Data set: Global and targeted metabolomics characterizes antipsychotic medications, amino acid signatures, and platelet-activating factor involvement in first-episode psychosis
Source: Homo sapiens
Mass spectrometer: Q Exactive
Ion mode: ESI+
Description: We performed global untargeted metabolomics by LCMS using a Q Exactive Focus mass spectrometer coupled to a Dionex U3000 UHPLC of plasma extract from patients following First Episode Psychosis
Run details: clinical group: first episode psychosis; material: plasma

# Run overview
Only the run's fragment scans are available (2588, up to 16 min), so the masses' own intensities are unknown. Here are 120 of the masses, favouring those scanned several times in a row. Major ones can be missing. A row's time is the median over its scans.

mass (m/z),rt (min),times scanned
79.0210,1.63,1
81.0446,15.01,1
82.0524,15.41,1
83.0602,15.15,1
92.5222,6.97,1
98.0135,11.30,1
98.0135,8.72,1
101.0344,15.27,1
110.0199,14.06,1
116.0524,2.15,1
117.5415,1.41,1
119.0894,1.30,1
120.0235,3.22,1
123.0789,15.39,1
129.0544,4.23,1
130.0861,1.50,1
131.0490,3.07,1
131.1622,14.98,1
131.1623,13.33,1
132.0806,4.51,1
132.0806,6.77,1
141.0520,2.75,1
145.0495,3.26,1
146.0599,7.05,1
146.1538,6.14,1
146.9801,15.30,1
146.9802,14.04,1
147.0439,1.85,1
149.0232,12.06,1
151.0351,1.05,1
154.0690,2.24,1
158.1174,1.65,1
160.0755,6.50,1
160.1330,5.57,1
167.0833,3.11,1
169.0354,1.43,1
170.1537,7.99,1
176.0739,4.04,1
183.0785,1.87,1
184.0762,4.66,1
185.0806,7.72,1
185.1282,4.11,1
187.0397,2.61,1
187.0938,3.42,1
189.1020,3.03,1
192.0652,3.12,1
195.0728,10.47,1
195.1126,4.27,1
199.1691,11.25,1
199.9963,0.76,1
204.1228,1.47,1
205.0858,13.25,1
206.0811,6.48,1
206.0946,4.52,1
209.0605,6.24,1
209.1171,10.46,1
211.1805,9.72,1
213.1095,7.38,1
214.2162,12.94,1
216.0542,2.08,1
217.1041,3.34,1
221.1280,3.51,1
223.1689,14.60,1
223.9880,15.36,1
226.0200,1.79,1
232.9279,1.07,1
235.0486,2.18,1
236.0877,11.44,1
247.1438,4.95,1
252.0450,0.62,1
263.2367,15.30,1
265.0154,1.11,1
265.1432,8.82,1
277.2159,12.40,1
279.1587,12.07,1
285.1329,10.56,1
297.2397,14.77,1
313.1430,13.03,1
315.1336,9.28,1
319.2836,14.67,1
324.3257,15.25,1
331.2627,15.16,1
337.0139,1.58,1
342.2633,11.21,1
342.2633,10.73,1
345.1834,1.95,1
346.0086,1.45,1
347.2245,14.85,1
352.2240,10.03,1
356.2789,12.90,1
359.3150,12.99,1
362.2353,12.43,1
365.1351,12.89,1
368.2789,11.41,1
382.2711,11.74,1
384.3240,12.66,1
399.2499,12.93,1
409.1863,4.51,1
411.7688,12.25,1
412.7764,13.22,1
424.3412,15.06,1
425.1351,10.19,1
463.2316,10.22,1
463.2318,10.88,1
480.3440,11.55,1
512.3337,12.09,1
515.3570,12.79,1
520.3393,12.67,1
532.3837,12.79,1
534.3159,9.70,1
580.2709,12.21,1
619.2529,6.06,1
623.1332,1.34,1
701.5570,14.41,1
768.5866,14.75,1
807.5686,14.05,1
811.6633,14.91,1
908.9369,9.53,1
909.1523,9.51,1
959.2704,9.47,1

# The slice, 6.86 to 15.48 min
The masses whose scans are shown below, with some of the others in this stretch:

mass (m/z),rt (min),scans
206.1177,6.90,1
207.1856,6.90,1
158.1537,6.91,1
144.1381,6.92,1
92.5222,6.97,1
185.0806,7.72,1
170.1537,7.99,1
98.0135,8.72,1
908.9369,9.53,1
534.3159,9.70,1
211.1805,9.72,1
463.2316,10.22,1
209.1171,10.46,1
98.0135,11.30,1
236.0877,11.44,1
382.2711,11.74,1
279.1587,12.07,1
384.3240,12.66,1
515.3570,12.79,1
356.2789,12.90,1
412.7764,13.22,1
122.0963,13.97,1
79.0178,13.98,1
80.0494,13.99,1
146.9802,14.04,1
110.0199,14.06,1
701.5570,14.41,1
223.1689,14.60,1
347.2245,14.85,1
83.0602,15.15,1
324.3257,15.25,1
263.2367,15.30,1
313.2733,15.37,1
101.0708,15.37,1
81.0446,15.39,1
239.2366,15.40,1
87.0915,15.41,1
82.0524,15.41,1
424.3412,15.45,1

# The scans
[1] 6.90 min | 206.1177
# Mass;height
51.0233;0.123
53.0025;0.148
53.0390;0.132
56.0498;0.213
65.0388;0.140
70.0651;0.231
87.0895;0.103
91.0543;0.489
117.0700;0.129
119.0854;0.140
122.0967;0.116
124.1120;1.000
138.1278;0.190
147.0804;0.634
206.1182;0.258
Best ion formula, uncertain: C12H16NO2+. This scan alone may not settle the call.
Peak assignments:
51.0233 C4H3+
53.0025 C3HO+
53.0390 C4H5+
56.0498 C3H6N+
65.0388 C5H5+
70.0651 C4H8N+
91.0543 C7H7+
117.0700 C9H9+ (loss of C3H7NO2)
119.0854 C9H11+ (loss of C3H5NO2)
122.0967 C8H12N+ (loss of C4H4O2)
124.1120 C8H14N+ (loss of C4H2O2)
147.0804 C10H11O+ (loss of C2H5NO)
206.1182 C12H16NO2+ (precursor)

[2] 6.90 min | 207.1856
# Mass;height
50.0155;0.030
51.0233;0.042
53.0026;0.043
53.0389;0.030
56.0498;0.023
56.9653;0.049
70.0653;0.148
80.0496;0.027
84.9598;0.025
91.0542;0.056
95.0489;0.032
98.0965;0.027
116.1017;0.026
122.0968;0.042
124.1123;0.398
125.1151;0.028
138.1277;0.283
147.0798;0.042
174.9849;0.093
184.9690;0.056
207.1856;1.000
By mass alone: 138.1277 C9H16N+, 124.1123 C8H14N+, 122.0968 C8H12N+, 98.0965 C6H12N+, 91.0542 C7H7+, 80.0496 C5H6N+, 70.0653 C4H8N+, 56.0498 C3H6N+, 53.0389 C4H5+, 51.0233 C4H3+. Commonly read as 70.0653 (proline immonium), though other structures fit. Candidate ion formulas, none certain: C13H23N2+ 0.42.

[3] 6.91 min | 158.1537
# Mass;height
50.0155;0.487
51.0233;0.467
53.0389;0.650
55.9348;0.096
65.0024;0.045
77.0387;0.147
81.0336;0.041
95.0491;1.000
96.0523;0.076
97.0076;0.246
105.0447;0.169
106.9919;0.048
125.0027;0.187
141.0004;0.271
Best ion formula, uncertain: C9H20NO+. This spectrum alone may not be enough to confirm it. Much of the strong signal is not assigned to this ion.

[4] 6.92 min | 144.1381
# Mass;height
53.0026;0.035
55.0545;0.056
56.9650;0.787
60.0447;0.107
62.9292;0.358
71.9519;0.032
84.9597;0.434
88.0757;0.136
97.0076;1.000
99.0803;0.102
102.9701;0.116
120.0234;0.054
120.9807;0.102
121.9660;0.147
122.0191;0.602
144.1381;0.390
The ion is C8H18NO+. This scan alone may not settle the call. Much of the strong signal is not assigned to this ion.

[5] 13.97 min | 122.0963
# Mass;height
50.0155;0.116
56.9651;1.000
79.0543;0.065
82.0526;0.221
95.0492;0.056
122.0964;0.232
Best ion formula, uncertain: C8H12N+. Much of the strong signal is not assigned to this ion.

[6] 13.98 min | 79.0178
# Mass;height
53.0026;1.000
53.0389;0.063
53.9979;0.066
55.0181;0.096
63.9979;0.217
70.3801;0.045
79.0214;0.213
Best ion formula, uncertain: C5H3O+. This scan alone may not settle the call.
Peak assignments:
53.0026 C3HO+ (loss of C2H2)

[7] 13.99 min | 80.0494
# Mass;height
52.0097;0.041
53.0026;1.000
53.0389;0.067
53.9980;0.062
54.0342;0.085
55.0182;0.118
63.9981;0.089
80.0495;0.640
The ion is C5H6N+. This scan alone may not settle the call. Much of the strong signal is not assigned to this ion.

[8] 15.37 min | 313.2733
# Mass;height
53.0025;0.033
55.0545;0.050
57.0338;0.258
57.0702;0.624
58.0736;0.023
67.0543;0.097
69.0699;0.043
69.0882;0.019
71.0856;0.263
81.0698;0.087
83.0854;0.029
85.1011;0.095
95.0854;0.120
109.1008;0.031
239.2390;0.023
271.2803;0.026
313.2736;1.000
The ion is C19H37O3+. Likely class: Glycerolipids.
Peak assignments:
53.0025 C3HO+
55.0545 C4H7+
57.0338 C3H5O+
57.0702 C4H9+
67.0543 C5H7+
69.0699 C5H9+
71.0856 C5H11+
81.0698 C6H9+
83.0854 C6H11+
85.1011 C6H13+
95.0854 C7H11+
109.1008 C8H13+
313.2736 C19H37O3+ (precursor)

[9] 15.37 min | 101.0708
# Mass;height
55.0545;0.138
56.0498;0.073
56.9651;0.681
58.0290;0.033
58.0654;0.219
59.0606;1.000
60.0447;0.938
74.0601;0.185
The ion is C4H9N2O+.
Peak assignments:
56.0498 C3H6N+ (loss of CH3NO)
58.0654 C3H8N+ (loss of HNCO)
59.0606 C2H7N2+ (loss of C2H2O)
60.0447 C2H6NO+ (loss of C2H3N)
74.0601 C3H8NO+ (loss of HCN)

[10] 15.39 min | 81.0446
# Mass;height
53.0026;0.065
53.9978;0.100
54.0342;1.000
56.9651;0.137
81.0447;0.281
The ion is C4H5N2+. May be an in-source fragment.
Peak assignments:
54.0342 C3H4N+ (loss of HCN)
81.0447 C4H5N2+ (precursor)

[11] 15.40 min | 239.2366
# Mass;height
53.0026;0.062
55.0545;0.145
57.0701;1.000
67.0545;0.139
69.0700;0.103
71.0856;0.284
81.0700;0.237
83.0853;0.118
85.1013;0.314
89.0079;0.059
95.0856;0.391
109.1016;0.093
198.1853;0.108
The ion is C16H31O+. Likely class: Fatty Acyls.
Peak assignments:
55.0545 C4H7+
57.0701 C4H9+
67.0545 C5H7+
69.0700 C5H9+
71.0856 C5H11+
81.0700 C6H9+
83.0853 C6H11+
85.1013 C6H13+
95.0856 C7H11+
109.1016 C8H13+

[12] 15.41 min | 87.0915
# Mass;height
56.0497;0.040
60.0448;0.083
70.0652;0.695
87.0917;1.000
Likely formula C4H10N2 ([M+H]+, ion C4H11N2+).
Ranked candidates for C4H10N2 [M+H]+:
2-N-methylprop-2-ene-1,2-diamine, C=C(CN)NC, p=0.22
2-methylcyclopropane-1,1-diamine, CC1CC1(N)N, p=0.09
cyclopropylmethanediamine, NC(N)C1CC1, p=0.05
something else, p=0.64
Peak assignments:
56.0497 C3H6N+ (loss of CH5N)
70.0652 C4H8N+ (loss of NH3)
87.0917 C4H11N2+ (precursor)

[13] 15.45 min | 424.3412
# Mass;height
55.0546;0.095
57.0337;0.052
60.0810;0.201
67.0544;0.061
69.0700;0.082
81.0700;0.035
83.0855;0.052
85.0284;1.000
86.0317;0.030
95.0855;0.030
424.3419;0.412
The ion is C25H46NO4+. Likely class: Fatty Acyls.
Peak assignments:
55.0546 C4H7+
57.0337 C3H5O+
60.0810 C3H10N+
67.0544 C5H7+
69.0700 C5H9+
83.0855 C6H11+
85.0284 C4H5O2+
424.3419 C25H46NO4+ (precursor)

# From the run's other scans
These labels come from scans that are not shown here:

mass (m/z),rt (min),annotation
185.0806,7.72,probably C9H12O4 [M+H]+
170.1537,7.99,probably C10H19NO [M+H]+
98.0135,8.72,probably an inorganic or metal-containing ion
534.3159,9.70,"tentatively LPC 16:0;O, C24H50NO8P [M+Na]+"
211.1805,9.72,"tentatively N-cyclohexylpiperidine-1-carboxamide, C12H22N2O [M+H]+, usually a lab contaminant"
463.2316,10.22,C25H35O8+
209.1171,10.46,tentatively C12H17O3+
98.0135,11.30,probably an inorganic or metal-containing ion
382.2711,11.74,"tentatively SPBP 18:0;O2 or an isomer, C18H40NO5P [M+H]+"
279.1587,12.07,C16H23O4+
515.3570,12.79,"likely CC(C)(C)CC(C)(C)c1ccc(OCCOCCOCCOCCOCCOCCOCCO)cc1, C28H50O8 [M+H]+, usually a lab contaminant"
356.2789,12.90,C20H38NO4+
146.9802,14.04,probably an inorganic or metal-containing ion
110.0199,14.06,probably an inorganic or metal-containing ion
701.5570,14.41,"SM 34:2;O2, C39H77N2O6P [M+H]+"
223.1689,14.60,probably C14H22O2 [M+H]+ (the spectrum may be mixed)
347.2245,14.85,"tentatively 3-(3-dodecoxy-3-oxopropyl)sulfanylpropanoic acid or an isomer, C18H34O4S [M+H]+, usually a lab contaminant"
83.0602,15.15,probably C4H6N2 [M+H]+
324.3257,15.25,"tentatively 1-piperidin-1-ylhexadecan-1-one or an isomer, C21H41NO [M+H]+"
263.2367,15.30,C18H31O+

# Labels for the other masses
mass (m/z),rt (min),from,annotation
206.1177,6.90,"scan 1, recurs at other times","tentatively C12H16NO2+ (perhaps background, or a peak's tail)"
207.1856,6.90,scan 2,not assigned
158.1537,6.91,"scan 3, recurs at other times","tentatively C9H20NO+ (the spectrum may be mixed) (perhaps background, or a peak's tail)"
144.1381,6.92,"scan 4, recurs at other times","probably C8H18NO+ (the spectrum may be mixed) (perhaps background, or a peak's tail)"
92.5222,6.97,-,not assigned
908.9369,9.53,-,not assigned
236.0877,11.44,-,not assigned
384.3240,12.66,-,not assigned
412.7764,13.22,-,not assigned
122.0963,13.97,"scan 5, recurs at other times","tentatively C8H12N+ (the spectrum may be mixed) (perhaps background, or a peak's tail)"
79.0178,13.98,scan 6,tentatively C5H3O+
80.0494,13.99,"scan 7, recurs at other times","probably C5H6N+ (the spectrum may be mixed) (perhaps background, or a peak's tail)"
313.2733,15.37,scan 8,C19H37O3+
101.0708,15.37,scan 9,C4H9N2O+
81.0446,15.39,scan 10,probably C4H5N2+
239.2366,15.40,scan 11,C16H31O+
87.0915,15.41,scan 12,probably C4H10N2 [M+H]+
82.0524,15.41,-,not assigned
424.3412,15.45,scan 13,C25H46NO4+